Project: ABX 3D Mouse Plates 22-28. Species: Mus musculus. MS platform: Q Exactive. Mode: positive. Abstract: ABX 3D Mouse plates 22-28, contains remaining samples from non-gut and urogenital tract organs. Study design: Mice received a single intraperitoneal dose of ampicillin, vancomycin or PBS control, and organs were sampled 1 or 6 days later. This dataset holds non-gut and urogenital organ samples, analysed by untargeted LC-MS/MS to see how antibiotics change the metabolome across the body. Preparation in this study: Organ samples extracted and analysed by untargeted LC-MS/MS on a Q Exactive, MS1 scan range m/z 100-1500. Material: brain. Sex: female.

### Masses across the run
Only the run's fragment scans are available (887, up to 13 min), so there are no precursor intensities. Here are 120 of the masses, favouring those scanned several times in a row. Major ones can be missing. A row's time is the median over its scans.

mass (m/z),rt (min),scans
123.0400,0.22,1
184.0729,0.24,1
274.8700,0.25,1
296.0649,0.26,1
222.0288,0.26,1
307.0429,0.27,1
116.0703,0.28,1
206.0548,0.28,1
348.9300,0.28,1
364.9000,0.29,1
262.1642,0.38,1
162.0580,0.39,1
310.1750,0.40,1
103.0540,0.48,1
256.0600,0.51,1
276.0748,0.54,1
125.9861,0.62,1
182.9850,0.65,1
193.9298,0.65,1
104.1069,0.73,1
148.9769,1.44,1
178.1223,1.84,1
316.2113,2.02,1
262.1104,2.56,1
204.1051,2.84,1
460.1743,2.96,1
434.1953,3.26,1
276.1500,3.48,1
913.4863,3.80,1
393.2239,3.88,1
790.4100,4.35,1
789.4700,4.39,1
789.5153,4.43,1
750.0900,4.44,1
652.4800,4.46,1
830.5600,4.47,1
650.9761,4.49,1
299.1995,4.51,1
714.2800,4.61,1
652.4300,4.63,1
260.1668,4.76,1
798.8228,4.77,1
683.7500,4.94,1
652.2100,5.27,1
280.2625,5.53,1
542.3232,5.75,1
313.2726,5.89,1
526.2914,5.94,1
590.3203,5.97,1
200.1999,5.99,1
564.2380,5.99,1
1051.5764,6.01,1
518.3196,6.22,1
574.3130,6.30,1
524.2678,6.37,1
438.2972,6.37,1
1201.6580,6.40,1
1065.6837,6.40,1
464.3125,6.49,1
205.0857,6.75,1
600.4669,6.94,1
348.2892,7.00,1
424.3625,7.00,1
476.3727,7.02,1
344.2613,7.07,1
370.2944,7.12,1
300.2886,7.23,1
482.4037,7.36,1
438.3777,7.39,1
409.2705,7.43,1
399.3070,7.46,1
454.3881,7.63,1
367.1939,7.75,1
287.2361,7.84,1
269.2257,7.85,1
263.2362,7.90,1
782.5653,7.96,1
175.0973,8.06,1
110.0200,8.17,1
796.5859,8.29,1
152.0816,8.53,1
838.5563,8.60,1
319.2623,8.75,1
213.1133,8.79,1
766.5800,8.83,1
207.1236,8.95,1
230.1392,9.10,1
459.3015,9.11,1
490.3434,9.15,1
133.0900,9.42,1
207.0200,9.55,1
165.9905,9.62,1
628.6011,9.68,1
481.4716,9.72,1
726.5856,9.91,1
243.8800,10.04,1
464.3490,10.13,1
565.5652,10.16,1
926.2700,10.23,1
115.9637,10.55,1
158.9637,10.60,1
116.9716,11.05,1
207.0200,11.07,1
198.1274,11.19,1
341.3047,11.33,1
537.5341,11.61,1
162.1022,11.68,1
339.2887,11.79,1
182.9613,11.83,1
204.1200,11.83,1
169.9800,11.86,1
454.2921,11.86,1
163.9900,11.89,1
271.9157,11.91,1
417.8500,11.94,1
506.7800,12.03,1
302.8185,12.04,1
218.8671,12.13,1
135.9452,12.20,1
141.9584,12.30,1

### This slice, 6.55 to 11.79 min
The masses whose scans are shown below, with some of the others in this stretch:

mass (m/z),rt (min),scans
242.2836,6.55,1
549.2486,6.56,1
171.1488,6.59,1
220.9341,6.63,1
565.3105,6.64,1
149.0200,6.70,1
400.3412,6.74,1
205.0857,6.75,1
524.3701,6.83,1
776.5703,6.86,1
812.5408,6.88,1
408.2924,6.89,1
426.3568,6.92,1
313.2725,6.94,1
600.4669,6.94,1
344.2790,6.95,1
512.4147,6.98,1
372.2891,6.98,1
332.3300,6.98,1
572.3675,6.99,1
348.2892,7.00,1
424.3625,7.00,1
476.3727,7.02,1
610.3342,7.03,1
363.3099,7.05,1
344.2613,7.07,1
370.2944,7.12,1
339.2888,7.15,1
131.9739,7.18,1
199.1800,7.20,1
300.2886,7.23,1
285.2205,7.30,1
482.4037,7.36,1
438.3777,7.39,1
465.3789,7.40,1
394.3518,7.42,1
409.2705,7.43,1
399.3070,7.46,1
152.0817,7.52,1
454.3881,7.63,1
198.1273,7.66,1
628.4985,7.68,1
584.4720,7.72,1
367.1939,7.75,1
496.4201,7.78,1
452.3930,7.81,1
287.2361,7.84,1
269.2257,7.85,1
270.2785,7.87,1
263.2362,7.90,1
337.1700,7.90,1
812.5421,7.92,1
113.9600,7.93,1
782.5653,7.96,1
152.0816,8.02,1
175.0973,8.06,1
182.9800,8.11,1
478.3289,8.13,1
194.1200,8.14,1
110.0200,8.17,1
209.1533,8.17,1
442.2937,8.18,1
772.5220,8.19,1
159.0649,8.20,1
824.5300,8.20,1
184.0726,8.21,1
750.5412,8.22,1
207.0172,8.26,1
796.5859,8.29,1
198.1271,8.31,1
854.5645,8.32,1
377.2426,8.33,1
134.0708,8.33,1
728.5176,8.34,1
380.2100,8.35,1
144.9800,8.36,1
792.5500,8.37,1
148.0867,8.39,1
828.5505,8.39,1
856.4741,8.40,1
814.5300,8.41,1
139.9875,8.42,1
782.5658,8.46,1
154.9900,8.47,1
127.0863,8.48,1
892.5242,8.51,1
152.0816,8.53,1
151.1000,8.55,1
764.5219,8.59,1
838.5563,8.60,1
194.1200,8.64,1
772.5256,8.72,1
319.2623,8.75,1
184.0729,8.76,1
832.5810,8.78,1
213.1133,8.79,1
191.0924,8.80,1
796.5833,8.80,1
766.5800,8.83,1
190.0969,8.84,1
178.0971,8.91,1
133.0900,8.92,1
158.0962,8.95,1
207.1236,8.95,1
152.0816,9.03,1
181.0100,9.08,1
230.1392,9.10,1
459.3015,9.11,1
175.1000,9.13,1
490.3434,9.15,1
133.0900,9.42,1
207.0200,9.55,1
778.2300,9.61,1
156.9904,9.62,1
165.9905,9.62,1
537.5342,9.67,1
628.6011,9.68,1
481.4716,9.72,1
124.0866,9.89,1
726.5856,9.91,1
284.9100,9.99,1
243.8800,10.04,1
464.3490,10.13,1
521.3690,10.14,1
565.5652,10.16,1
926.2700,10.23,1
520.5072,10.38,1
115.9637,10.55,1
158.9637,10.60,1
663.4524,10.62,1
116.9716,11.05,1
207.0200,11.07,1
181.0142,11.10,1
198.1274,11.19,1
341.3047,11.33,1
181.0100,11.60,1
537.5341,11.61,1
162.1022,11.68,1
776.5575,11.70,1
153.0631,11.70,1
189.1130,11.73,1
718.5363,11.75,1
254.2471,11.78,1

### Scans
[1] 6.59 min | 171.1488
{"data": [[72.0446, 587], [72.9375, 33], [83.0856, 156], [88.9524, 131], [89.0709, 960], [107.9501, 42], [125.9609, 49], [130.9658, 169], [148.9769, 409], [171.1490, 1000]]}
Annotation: Composition C9H19N2O+; not identified further. (p = 0.96).
Ranked candidates for C9H18N2O [M+H]+:
3-Cyclohexyl-1,1-dimethylurea, CN(C)C(=O)NC1CCCCC1: 38%
not listed: 62%
Assigned peaks:
m/z 72.0446 C3H6NO+ (C6H13N lost)
m/z 83.0856 C6H11+ (C3H8N2O lost)
m/z 89.0709 C3H9N2O+ (C6H10 lost)
m/z 171.1490 C9H19N2O+ precursor

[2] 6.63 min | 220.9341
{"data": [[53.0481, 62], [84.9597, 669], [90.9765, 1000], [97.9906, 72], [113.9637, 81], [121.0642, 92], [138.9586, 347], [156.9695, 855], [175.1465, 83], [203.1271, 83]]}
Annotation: Likely inorganic or metal-containing ion. (p = 0.80)

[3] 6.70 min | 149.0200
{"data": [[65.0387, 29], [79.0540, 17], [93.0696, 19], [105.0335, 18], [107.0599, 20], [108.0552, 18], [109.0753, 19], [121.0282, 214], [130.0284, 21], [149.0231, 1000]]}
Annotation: Composition C8H5O3+; not identified further. (p = 0.92).
Assigned peaks:
m/z 65.0387 C5H5+ (C3O3 lost)
m/z 105.0335 C7H5O+ (CO2 lost)
m/z 121.0282 C7H5O2+ (CO lost)
m/z 149.0231 C8H5O3+ precursor

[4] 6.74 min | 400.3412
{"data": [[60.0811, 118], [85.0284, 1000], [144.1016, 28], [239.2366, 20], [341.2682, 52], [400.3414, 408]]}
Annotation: Composition C23H46NO4+; not identified further. (p = 1.00).
Assigned peaks:
m/z 60.0811 C3H10N+
m/z 85.0284 C4H5O2+
m/z 341.2682 C20H37O4+ (C3H9N lost)
m/z 400.3414 C23H46NO4+ precursor

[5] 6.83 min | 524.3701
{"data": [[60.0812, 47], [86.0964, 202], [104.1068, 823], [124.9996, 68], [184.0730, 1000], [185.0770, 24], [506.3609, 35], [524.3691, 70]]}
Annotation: [M+H]+ of LPC 18:0, C26H54NO7P (rule-based lipid annotation). Branching and the place of the chain on the backbone are not determined.
Assigned peaks:
m/z 60.0812 C3H10N+
m/z 86.0964 C5H12N+
m/z 104.1068 C5H14NO+
m/z 124.9996 C2H6O4P+
m/z 184.0730 C5H15NO4P+
m/z 524.3691 C26H55NO7P+ precursor

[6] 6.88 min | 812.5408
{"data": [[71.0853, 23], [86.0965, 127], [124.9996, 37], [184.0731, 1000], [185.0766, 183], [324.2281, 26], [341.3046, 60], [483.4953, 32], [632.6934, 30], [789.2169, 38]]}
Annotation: Composition C44H79NO10P+; not identified further. (p = 0.97).
Assigned peaks:
m/z 86.0965 C5H12N+
m/z 184.0731 C5H15NO4P+
m/z 341.3046 C21H41O3+

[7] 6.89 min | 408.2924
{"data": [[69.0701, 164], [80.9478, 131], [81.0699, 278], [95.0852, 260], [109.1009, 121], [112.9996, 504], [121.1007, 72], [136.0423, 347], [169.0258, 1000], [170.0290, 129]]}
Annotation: Composition C24H42NO2S+; not identified further. This scan alone may not settle the call. Some main peaks are unassigned, so the spectrum may be mixed.

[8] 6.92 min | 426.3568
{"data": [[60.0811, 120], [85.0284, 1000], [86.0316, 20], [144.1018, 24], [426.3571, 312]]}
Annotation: Composition C25H48NO4+; not identified further. (p = 1.00). Class: Fatty Acyls.
Assigned peaks:
m/z 60.0811 C3H10N+
m/z 85.0284 C4H5O2+
m/z 426.3571 C25H48NO4+ precursor

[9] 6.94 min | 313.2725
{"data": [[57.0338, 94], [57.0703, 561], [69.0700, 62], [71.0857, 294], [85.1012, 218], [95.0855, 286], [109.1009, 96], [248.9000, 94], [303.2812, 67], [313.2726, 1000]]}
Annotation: Composition C19H37O3+; not identified further. (p = 1.00).
Assigned peaks:
m/z 57.0338 C3H5O+
m/z 57.0703 C4H9+
m/z 69.0700 C5H9+
m/z 71.0857 C5H11+
m/z 85.1012 C6H13+
m/z 95.0855 C7H11+
m/z 109.1009 C8H13+
m/z 313.2726 C19H37O3+ precursor

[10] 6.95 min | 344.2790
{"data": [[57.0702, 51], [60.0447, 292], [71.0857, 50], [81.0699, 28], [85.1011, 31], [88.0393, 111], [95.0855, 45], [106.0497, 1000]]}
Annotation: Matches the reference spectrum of Ser-C16:0. Formula C19H37NO4, ion [M+H]+, structure CCCCCCCCCCCCCCCC(=O)NC(CO)C(=O)O. Branching and double-bond position are not determined by this spectrum.
Assigned peaks:
m/z 57.0702 C4H9+
m/z 60.0447 C2H6NO+
m/z 71.0857 C5H11+
m/z 81.0699 C6H9+
m/z 85.1011 C6H13+
m/z 88.0393 C3H6NO2+
m/z 95.0855 C7H11+
m/z 106.0497 C3H8NO3+

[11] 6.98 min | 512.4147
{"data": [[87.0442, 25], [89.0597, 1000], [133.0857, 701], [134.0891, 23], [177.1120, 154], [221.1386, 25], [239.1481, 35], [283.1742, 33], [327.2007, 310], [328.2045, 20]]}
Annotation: Ion C26H58NO8+, likely [M+NH4]+ of C26H54O8; structure open. (p = 0.96).
Assigned peaks:
m/z 89.0597 C4H9O2+
m/z 133.0857 C6H13O3+
m/z 177.1120 C8H17O4+
m/z 327.2007 C14H31O8+

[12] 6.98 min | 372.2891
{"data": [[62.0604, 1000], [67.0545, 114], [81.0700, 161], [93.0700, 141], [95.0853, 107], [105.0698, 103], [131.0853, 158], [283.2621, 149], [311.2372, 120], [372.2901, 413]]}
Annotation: Lipid: NAE 22:6 (C24H37NO2, [M+H]+).
Assigned peaks:
m/z 62.0604 C2H8NO+
m/z 67.0545 C5H7+
m/z 81.0700 C6H9+
m/z 93.0700 C7H9+
m/z 95.0853 C7H11+
m/z 105.0698 C8H9+
m/z 131.0853 C10H11+
m/z 283.2621 C18H35O2+ (C6H3N lost)
m/z 311.2372 C22H31O+ (C2H7NO lost)
m/z 372.2901 C24H38NO2+ precursor

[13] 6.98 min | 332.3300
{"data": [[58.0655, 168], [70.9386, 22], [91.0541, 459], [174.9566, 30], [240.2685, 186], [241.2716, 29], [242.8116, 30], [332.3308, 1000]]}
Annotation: Benzyl-dimethyl-tetradecylammonium, CCCCCCCCCCCCCC[N+](C)(C)Cc1ccccc1 or a close isomer (C23H42N, [M]+). (p = 0.96).
Assigned peaks:
m/z 58.0655 C3H8N+
m/z 91.0541 C7H7+
m/z 240.2685 C16H34N+ (C7H8 lost)
m/z 332.3308 C23H42N+ precursor

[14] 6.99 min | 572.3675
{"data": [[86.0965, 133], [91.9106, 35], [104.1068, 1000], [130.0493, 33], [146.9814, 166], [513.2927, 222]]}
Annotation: Ion C28H56NNaO7P+, likely [M+Na]+ of C28H56NO7P; structure open. (p = 0.98).
Assigned peaks:
m/z 86.0965 C5H12N+
m/z 104.1068 C5H14NO+
m/z 146.9814 C2H5NaO4P+
m/z 513.2927 C25H47NaO7P+ (C3H9N lost)

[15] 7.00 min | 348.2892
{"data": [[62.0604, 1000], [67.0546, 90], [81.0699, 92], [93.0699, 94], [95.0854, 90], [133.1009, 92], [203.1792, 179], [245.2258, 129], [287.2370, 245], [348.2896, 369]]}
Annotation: NAE 20:4, C22H37NO2, [M+H]+; N-acylethanolamine by its class-specific fragments.
Assigned peaks:
m/z 62.0604 C2H8NO+
m/z 67.0546 C5H7+
m/z 81.0699 C6H9+
m/z 93.0699 C7H9+
m/z 95.0854 C7H11+
m/z 133.1009 C10H13+
m/z 203.1792 C15H23+
m/z 245.2258 C18H29+
m/z 287.2370 C20H31O+ (C2H7NO lost)
m/z 348.2896 C22H38NO2+ precursor

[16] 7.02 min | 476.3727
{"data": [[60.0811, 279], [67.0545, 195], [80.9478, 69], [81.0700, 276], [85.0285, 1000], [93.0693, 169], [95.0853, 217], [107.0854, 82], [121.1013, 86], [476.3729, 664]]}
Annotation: Composition C29H50NO4+; not identified further. (p = 1.00). Class: Fatty Acyls.
Assigned peaks:
m/z 60.0811 C3H10N+
m/z 67.0545 C5H7+
m/z 81.0700 C6H9+
m/z 85.0285 C4H5O2+
m/z 93.0693 C7H9+
m/z 95.0853 C7H11+
m/z 107.0854 C8H11+
m/z 121.1013 C9H13+
m/z 476.3729 C29H50NO4+ precursor

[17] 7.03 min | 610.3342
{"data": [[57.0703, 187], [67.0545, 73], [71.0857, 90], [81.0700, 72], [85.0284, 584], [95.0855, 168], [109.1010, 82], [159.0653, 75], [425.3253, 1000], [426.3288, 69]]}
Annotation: Composition C28H53NO11P+; not identified further. (p = 0.98).
Assigned peaks:
m/z 57.0703 C4H9+
m/z 67.0545 C5H7+
m/z 71.0857 C5H11+
m/z 81.0700 C6H9+
m/z 85.0284 C4H5O2+
m/z 95.0855 C7H11+
m/z 109.1010 C8H13+
m/z 159.0653 C7H11O4+
m/z 425.3253 C25H45O5+

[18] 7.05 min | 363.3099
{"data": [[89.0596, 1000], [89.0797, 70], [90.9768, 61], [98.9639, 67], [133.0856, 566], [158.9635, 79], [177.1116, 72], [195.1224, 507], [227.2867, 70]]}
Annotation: Ion C20H43O5+, likely [M+H]+ of C20H42O5; structure open. (p = 0.96).
Assigned peaks:
m/z 195.1224 C8H19O5+

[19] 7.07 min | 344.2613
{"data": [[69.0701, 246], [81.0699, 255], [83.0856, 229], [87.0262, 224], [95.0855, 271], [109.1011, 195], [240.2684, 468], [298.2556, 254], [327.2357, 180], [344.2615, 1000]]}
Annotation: Ion C19H38NO2S+, likely [M+H]+ of C19H37NO2S; structure open. (p = 0.97). Class: Carboxylic acids and derivatives.
Ranked candidates for C19H37NO2S [M+H]+:
CCCCCCCCCCCCCCCC1NC(C(=O)O)CS1 (in silico): 21%
not listed: 79%
Assigned peaks:
m/z 69.0701 C5H9+
m/z 81.0699 C6H9+
m/z 83.0856 C6H11+
m/z 87.0262 C4H7S+
m/z 95.0855 C7H11+
m/z 109.1011 C8H13+
m/z 240.2684 C16H34N+
m/z 298.2556 C18H36NS+ (CH2O2 lost)
m/z 327.2357 C19H35O2S+ (NH3 lost)
m/z 344.2615 C19H38NO2S+ precursor

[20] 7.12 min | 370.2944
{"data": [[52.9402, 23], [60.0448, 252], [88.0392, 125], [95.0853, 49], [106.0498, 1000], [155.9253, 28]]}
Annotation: Composition C21H40NO4+; not identified further. (p = 1.00).
Assigned peaks:
m/z 60.0448 C2H6NO+
m/z 88.0392 C3H6NO2+
m/z 95.0853 C7H11+
m/z 106.0498 C3H8NO3+

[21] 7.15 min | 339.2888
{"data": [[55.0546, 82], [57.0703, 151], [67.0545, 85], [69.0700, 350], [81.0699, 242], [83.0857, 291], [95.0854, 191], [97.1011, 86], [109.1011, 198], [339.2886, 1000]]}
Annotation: Ion C21H39O3+, likely [M+H-H2O]+ of C21H40O4; structure open. (p = 0.96).
Assigned peaks:
m/z 55.0546 C4H7+
m/z 57.0703 C4H9+
m/z 67.0545 C5H7+
m/z 69.0700 C5H9+
m/z 81.0699 C6H9+
m/z 83.0857 C6H11+
m/z 95.0854 C7H11+
m/z 97.1011 C7H13+
m/z 109.1011 C8H13+
m/z 339.2886 C21H39O3+ precursor

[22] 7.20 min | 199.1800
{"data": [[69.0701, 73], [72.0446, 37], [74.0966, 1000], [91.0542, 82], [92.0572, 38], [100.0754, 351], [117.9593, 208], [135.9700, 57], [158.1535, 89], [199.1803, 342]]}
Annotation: Ion C11H23N2O+, likely [M+H]+ of C11H22N2O; structure open. (p = 0.94). Class: Organic carbonic acids and derivatives.
Ranked candidates for C11H22N2O [M+H]+:
3-cyclohexyl-1,1-diethylurea, CCN(CC)C(=O)NC1CCCCC1: 38%
not listed: 62%
Assigned peaks:
m/z 69.0701 C5H9+
m/z 74.0966 C4H12N+
m/z 91.0542 C7H7+
m/z 100.0754 C5H10NO+ (C6H13N lost)
m/z 158.1535 C9H20NO+ (C2H3N lost)
m/z 199.1803 C11H23N2O+ precursor

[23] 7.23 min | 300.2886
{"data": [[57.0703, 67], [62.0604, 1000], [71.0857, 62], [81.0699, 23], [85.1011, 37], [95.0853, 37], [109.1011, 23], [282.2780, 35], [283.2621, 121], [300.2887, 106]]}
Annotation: C18H37NO2, seen as [M+H]+. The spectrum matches Palmitoylethanolamide, CCCCCCCCCCCCCCCC(=O)NCCO (MSI level 2). In shorthand, NAE 16:0. Chain, branch and double-bond positions are not determined.
Assigned peaks:
m/z 57.0703 C4H9+
m/z 62.0604 C2H8NO+
m/z 71.0857 C5H11+
m/z 81.0699 C6H9+
m/z 85.1011 C6H13+
m/z 95.0853 C7H11+
m/z 109.1011 C8H13+
m/z 282.2780 C18H36NO+ (H2O lost)
m/z 283.2621 C18H35O2+ (NH3 lost)
m/z 300.2887 C18H38NO2+ precursor

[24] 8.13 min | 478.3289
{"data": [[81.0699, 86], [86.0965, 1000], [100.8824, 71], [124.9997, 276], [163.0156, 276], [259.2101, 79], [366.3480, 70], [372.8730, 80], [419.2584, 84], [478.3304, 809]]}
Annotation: Best ion formula, uncertain: C24H49NO6P+. (p = 0.86).
Assigned peaks:
m/z 81.0699 C6H9+
m/z 86.0965 C5H12N+
m/z 124.9997 C2H6O4P+
m/z 163.0156 C5H8O4P+
m/z 478.3304 C24H49NO6P+ precursor

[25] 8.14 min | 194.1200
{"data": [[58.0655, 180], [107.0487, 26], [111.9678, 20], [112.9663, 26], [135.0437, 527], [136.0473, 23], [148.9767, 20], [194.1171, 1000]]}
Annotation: Ion C11H16NO2+, likely [M+H]+ of C11H15NO2; structure open. (p = 0.87).
Ranked candidates for C11H15NO2 [M+H]+:
Butyl 4-aminobenzoate, CCCCOC(=O)c1ccc(N)cc1: 36%
pentyl pyridine-4-carboxylate, CCCCCOC(=O)c1ccncc1: 4%
not listed: 60%
Assigned peaks:
m/z 58.0655 C3H8N+
m/z 107.0487 C7H7O+ (C4H9NO lost)
m/z 135.0437 C8H7O2+ (C3H9N lost)
m/z 194.1171 C11H16NO2+ precursor

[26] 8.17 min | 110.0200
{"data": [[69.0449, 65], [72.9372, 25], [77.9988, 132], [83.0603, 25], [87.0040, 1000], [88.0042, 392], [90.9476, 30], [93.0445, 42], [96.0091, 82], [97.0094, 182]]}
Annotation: Likely inorganic or metal-containing ion. This scan alone may not settle the call. (p = 0.89)

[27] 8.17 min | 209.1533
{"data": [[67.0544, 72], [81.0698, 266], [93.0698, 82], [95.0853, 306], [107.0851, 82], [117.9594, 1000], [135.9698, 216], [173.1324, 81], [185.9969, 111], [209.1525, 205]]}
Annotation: Best ion formula, uncertain: C13H21O2+. Some main peaks are unassigned, so the spectrum may be mixed.

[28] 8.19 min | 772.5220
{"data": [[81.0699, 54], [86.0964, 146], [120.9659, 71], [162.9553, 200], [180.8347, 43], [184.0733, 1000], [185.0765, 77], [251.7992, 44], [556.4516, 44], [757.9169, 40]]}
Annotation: Composition C43H76NNaO7P+; not identified further. Another ion of the same compound would help confirm this. (p = 0.96).
Assigned peaks:
m/z 81.0699 C6H9+
m/z 86.0964 C5H12N+

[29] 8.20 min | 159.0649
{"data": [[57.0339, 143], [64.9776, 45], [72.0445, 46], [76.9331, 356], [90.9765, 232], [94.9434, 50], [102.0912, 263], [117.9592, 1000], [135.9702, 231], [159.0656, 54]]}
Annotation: Likely inorganic or metal-containing ion. This scan alone may not settle the call. (p = 0.78)

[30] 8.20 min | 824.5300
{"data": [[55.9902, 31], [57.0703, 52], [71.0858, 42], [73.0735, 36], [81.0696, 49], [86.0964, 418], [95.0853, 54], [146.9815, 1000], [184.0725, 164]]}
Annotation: Best ion formula, uncertain: C45H77NO10P+. What was isolated is the M+2 isotope of that ion.

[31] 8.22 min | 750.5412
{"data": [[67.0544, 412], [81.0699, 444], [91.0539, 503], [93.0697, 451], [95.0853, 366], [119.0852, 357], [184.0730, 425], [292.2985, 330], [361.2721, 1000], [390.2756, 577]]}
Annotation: Composition C43H77NO7P+; not identified further. (p = 1.00).
Assigned peaks:
m/z 67.0544 C5H7+
m/z 81.0699 C6H9+
m/z 91.0539 C7H7+
m/z 93.0697 C7H9+
m/z 95.0853 C7H11+
m/z 119.0852 C9H11+
m/z 184.0730 C5H15NO4P+
m/z 292.2985 C20H38N+
m/z 361.2721 C23H37O3+
m/z 390.2756 C20H41NO4P+

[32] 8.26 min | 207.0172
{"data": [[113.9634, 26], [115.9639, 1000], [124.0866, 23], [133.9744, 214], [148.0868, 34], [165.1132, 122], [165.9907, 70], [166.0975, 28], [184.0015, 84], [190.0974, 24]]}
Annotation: Likely inorganic or metal-containing ion. This scan alone may not settle the call. (p = 0.78)

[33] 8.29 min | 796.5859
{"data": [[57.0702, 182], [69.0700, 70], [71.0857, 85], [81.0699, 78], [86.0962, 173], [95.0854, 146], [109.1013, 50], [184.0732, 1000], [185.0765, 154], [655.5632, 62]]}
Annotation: Composition C45H83NO8P+; not identified further. (p = 0.94).
Assigned peaks:
m/z 57.0702 C4H9+
m/z 69.0700 C5H9+
m/z 71.0857 C5H11+
m/z 81.0699 C6H9+
m/z 86.0962 C5H12N+
m/z 95.0854 C7H11+
m/z 109.1013 C8H13+
m/z 184.0732 C5H15NO4P+
m/z 655.5632 C43H75O4+

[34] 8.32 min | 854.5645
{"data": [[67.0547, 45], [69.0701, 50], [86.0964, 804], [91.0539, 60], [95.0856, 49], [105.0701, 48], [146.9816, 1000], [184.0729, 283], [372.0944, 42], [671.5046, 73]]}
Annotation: A weak lead: PC 40:7, C48H82NO8P, [M+Na]+. (p = 0.59).
Assigned peaks:
m/z 67.0547 C5H7+
m/z 69.0701 C5H9+
m/z 86.0964 C5H12N+
m/z 91.0539 C7H7+
m/z 95.0856 C7H11+
m/z 105.0701 C8H9+
m/z 146.9816 C2H5NaO4P+
m/z 671.5046 C45H67O4+

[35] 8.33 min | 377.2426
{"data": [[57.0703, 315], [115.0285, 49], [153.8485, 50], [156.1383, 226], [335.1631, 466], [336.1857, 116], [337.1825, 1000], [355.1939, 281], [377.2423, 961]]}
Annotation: Best ion formula, uncertain: C21H33N2O4+. This scan alone may not settle the call. Some main peaks are unassigned, so the spectrum may be mixed.

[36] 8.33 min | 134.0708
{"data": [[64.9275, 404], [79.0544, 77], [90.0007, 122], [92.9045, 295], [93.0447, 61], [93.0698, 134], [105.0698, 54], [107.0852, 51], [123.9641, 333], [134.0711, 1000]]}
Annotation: Likely inorganic or metal-containing ion. This scan alone may not settle the call. (p = 0.78)

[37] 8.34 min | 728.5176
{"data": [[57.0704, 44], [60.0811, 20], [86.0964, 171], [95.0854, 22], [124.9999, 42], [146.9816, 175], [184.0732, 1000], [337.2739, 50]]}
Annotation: Best ion formula, uncertain: C38H76NNaO8P+. (p = 0.87).
Assigned peaks:
m/z 57.0704 C4H9+
m/z 86.0964 C5H12N+
m/z 146.9816 C2H5NaO4P+
m/z 337.2739 C21H37O3+

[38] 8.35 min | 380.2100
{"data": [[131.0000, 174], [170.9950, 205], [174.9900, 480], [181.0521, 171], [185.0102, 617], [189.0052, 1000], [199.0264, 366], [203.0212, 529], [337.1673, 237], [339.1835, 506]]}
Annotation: Likely metal adduct ion. (p = 0.87)

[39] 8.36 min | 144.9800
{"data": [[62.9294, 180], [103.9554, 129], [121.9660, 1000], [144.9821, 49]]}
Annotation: Likely inorganic or metal-containing ion. This scan alone may not settle the call. (p = 0.78)

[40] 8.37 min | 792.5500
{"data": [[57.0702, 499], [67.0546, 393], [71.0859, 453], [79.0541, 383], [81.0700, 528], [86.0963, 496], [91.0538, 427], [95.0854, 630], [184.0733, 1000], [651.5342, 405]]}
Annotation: Best ion formula, uncertain: C45H79NO8P+. (p = 0.85).
Assigned peaks:
m/z 57.0702 C4H9+
m/z 67.0546 C5H7+
m/z 71.0859 C5H11+
m/z 79.0541 C6H7+
m/z 81.0700 C6H9+
m/z 86.0963 C5H12N+
m/z 91.0538 C7H7+
m/z 95.0854 C7H11+
m/z 184.0733 C5H15NO4P+
m/z 651.5342 C43H71O4+

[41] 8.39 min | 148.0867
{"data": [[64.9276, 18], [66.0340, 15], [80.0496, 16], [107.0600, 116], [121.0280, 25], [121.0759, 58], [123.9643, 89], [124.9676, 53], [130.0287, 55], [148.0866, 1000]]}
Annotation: Best ion formula, uncertain: C8H10N3+.

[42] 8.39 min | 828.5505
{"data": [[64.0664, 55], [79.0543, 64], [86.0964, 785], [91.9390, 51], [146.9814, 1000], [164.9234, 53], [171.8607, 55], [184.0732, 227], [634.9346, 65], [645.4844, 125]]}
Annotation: Likely the lipid PC 38:6 (C46H80NO8P, [M+Na]+). (p = 0.88).
Assigned peaks:
m/z 79.0543 C6H7+
m/z 86.0964 C5H12N+
m/z 146.9814 C2H5NaO4P+

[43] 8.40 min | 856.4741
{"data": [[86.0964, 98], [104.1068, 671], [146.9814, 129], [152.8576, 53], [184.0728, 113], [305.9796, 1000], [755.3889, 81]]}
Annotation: Low-mass fragments fit 104.1068 C5H14NO+, 86.0964 C5H12N+. Commonly read as 104.1068 (choline), though other structures fit.

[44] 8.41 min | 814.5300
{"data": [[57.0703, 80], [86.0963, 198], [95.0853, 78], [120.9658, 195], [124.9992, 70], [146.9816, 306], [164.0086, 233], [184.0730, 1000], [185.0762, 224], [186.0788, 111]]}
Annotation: Best ion formula, uncertain: C45H78NNaO8P+. Another ion of the same compound would help confirm this. (p = 0.80).
Assigned peaks:
m/z 57.0703 C4H9+
m/z 86.0963 C5H12N+
m/z 95.0853 C7H11+
m/z 146.9816 C2H5NaO4P+
m/z 164.0086 C2H8NNaO4P+

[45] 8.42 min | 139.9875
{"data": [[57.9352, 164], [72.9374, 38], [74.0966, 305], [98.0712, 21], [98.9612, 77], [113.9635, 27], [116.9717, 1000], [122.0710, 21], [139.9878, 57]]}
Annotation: Probably not a sample metabolite as such: nickel adduct ion, NiC4H6N2+. (p = 0.60)

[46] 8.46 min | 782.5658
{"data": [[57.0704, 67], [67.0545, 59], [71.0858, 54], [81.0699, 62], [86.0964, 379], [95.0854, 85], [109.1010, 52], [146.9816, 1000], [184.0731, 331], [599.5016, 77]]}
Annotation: Ion C42H82NNaO8P+, likely [M+Na]+ of C42H82NO8P; structure open. (p = 0.73).
Assigned peaks:
m/z 57.0704 C4H9+
m/z 67.0545 C5H7+
m/z 71.0858 C5H11+
m/z 81.0699 C6H9+
m/z 86.0964 C5H12N+
m/z 95.0854 C7H11+
m/z 109.1010 C8H13+
m/z 146.9816 C2H5NaO4P+

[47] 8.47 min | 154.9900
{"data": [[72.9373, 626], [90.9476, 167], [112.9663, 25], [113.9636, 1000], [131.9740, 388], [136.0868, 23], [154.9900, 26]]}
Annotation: Likely inorganic or metal-containing ion. (p = 0.80)

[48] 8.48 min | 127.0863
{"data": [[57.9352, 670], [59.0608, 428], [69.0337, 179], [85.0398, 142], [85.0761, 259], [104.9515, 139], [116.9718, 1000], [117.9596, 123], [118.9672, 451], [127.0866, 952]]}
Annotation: Ion C6H11N2O+, likely [M+H]+ of C6H10N2O; structure open.

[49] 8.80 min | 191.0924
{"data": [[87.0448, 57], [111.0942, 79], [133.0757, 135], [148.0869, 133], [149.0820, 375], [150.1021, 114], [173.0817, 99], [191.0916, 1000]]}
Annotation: Ion C9H11N4O+, likely [M+H]+ of C9H10N4O; structure open. (p = 0.89).
Ranked candidates for C9H10N4O [M+H]+:
CC(=O)Nc1cc2[nH]ncc2cc1N (in silico): 8%
CC(=O)c1nnc2cc(C)nn2c1C: 6%
CC(=O)Nc1ncnc2c1ccn2C (in silico): 3%
not listed: 83%
Assigned peaks:
m/z 133.0757 C8H9N2+ (CH2N2O lost)
m/z 148.0869 C8H10N3+ (HNCO lost)
m/z 149.0820 C7H9N4+ (C2H2O lost)
m/z 173.0817 C9H9N4+ (H2O lost)
m/z 191.0916 C9H11N4O+ precursor

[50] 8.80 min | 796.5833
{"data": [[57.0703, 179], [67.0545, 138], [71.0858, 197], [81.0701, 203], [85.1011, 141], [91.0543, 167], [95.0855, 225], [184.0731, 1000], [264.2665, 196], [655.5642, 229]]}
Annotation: Composition C45H83NO8P+; not identified further. (p = 1.00).
Assigned peaks:
m/z 57.0703 C4H9+
m/z 67.0545 C5H7+
m/z 71.0858 C5H11+
m/z 81.0701 C6H9+
m/z 85.1011 C6H13+
m/z 91.0543 C7H7+
m/z 95.0855 C7H11+
m/z 184.0731 C5H15NO4P+
m/z 655.5642 C43H75O4+

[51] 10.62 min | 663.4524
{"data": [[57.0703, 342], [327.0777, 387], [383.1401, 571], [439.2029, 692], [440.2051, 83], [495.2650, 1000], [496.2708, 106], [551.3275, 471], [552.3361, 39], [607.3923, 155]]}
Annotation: Composition C42H64O4P+; not identified further. (p = 0.95). Class: Organic phosphoric acids and derivatives.
Assigned peaks:
m/z 57.0703 C4H9+
m/z 327.0777 C18H16O4P+
m/z 383.1401 C22H24O4P+
m/z 439.2029 C26H32O4P+
m/z 495.2650 C30H40O4P+
m/z 551.3275 C34H48O4P+
m/z 607.3923 C38H56O4P+ (C4H8 lost)

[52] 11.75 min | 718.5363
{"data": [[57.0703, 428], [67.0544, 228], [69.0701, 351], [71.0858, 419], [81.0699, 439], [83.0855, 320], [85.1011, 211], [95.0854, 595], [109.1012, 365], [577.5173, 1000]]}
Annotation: Composition C39H77NO8P+; not identified further. (p = 1.00). Class: Glycerophospholipids.
Assigned peaks:
m/z 57.0703 C4H9+
m/z 67.0544 C5H7+
m/z 69.0701 C5H9+
m/z 71.0858 C5H11+
m/z 81.0699 C6H9+
m/z 83.0855 C6H11+
m/z 85.1011 C6H13+
m/z 95.0854 C7H11+
m/z 109.1012 C8H13+
m/z 577.5173 C37H69O4+

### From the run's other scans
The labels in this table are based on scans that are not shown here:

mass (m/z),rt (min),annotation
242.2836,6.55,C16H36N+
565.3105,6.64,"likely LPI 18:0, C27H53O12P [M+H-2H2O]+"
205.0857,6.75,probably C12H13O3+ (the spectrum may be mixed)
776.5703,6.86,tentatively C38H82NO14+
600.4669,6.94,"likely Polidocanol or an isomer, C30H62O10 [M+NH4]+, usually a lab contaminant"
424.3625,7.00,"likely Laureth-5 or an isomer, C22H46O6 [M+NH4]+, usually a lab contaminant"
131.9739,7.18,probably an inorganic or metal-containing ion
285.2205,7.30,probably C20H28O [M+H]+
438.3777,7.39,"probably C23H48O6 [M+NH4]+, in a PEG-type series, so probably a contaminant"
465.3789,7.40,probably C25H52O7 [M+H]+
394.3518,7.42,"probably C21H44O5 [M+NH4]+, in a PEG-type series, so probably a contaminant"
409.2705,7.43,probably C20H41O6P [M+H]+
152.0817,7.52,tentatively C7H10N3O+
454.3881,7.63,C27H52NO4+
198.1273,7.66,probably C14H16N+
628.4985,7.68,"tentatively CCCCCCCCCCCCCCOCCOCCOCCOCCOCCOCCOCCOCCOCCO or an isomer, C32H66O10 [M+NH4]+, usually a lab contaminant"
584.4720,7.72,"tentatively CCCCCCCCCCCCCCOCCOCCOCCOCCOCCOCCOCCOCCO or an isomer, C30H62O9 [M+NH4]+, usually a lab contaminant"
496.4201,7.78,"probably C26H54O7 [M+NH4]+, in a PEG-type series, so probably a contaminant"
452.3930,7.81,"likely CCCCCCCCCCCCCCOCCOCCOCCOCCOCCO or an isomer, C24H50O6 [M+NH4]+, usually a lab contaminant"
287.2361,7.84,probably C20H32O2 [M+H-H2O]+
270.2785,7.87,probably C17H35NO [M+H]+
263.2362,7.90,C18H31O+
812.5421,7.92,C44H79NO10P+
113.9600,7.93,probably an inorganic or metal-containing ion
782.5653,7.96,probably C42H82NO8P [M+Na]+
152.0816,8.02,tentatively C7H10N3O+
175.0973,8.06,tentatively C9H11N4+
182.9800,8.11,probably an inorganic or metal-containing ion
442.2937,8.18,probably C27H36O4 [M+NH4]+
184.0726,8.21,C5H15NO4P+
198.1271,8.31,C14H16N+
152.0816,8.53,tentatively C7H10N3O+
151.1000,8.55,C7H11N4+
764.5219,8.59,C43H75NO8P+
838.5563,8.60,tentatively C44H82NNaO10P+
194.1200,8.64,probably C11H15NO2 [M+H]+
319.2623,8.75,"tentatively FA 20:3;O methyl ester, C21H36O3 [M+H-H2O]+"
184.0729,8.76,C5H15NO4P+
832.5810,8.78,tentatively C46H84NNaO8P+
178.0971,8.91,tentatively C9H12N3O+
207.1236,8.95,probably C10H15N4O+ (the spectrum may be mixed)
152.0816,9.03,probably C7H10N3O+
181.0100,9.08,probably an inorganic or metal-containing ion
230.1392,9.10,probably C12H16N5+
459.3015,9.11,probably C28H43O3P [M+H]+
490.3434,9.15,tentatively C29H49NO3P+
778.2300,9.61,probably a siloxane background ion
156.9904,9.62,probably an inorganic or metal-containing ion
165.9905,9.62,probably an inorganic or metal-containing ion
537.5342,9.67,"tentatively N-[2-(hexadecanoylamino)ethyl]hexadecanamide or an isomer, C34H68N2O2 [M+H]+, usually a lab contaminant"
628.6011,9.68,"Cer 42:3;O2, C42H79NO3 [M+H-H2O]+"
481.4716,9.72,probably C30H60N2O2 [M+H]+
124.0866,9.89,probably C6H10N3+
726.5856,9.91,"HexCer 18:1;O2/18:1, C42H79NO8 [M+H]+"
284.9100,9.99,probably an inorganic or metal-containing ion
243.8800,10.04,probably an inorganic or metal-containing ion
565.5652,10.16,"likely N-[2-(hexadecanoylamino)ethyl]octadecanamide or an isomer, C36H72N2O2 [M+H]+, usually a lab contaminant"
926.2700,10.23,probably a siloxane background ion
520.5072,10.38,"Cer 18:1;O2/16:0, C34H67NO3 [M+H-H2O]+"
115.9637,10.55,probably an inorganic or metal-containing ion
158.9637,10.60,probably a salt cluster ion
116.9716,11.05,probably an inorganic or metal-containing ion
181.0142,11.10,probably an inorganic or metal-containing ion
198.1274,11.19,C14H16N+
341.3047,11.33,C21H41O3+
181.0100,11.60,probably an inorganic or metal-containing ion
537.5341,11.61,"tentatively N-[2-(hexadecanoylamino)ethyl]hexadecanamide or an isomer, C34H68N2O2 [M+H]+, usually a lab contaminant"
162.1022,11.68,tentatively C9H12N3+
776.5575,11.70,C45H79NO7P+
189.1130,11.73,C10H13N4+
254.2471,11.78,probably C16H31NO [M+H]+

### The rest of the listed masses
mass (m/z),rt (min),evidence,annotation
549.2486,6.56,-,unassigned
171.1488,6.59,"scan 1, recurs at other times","C9H19N2O+ (perhaps background, or a peak's tail)"
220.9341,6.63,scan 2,probably an inorganic or metal-containing ion
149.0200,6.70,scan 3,C8H5O3+
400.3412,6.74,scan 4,C23H46NO4+
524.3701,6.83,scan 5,"LPC 18:0, C26H54NO7P [M+H]+"
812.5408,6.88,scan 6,C44H79NO10P+
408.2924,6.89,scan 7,probably C24H42NO2S+ (the spectrum may be mixed)
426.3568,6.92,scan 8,C25H48NO4+
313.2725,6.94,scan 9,C19H37O3+
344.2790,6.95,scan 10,"putatively Ser-C16:0 or an isomer, C19H37NO4 [M+H]+"
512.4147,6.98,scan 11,"probably C26H54O8 [M+NH4]+, in a PEG-type series, so probably a contaminant"
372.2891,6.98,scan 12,"NAE 22:6, C24H37NO2 [M+H]+"
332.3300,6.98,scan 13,"Benzyl-dimethyl-tetradecylammonium or an isomer, C23H42N [M]+, usually a lab contaminant"
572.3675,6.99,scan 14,probably C28H56NO7P [M+Na]+
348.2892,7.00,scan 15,"NAE 20:4, C22H37NO2 [M+H]+"
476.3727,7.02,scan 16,C29H50NO4+
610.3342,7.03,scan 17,C28H53NO11P+
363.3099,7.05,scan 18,probably C20H42O5 [M+H]+
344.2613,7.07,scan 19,probably C19H37NO2S [M+H]+
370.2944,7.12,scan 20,C21H40NO4+
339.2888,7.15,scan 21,probably C21H40O4 [M+H-H2O]+
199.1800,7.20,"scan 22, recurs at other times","probably C11H22N2O [M+H]+ (perhaps background, or a peak's tail)"
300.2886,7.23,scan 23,"putatively Palmitoylethanolamide or an isomer, C18H37NO2 [M+H]+"
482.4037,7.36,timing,probably [M+NH4]+ of the molecule that gives 465.3789 (C25H52O7)
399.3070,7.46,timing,"probably [M+Na]+ of the molecule that gives 394.3518 (C21H44O5), in a PEG-type series, so probably a contaminant"
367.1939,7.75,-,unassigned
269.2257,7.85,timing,probably [M+H-2H2O]+ of the molecule that gives 287.2361 (C20H32O2)
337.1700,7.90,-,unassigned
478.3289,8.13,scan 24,tentatively C24H49NO6P+
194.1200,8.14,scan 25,probably C11H15NO2 [M+H]+
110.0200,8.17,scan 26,probably an inorganic or metal-containing ion
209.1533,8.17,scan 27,tentatively C13H21O2+ (the spectrum may be mixed)
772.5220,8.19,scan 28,probably C43H76NNaO7P+
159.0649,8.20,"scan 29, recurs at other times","probably an inorganic or metal-containing ion (perhaps background, or a peak's tail)"
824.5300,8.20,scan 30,perhaps an isotope peak of C45H77NO10P+
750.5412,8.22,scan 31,C43H77NO7P+
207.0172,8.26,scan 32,probably an inorganic or metal-containing ion
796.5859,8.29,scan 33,C45H83NO8P+
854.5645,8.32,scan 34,"tentatively PC 40:7, C48H82NO8P [M+Na]+"
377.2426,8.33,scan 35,tentatively C21H33N2O4+ (the spectrum may be mixed)
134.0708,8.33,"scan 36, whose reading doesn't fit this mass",unassigned
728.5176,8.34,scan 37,tentatively C38H76NNaO8P+
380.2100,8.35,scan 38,probably a metal adduct ion
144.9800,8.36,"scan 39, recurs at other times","probably an inorganic or metal-containing ion (perhaps background, or a peak's tail)"
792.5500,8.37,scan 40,tentatively C45H79NO8P+
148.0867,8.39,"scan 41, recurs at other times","tentatively C8H10N3+ (perhaps background, or a peak's tail)"
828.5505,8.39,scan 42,"likely PC 38:6, C46H80NO8P [M+Na]+"
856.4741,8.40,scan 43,unassigned
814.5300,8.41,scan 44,tentatively C45H78NNaO8P+
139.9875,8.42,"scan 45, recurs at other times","probably a nickel adduct ion (perhaps background, or a peak's tail)"
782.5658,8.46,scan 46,probably C42H82NO8P [M+Na]+
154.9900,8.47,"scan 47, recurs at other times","probably an inorganic or metal-containing ion (perhaps background, or a peak's tail)"
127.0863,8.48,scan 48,probably C6H10N2O [M+H]+
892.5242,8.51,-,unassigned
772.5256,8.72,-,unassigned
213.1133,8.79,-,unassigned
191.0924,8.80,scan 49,probably C9H10N4O [M+H]+
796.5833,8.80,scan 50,C45H83NO8P+
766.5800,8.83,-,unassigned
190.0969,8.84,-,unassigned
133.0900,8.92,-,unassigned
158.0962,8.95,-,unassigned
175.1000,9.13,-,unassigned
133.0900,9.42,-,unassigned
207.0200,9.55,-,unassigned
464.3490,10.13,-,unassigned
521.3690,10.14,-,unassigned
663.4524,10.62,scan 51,C42H64O4P+
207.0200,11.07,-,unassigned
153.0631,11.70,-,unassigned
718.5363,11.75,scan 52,C39H77NO8P+

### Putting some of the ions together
- At 7.40 min, 2 masses probably come from one molecule, C25H52O7: 465.3789 [M+H]+ and 482.4037 [M+NH4]+.
- At 7.42 min, 2 masses probably come from one molecule, C21H44O5, in a PEG-type series, so probably a contaminant: 394.3518 [M+NH4]+ and 399.3070 [M+Na]+.
- At 7.84 min, 2 masses probably come from one molecule, C20H32O2: 287.2361 [M+H-H2O]+ and 269.2257 [M+H-2H2O]+.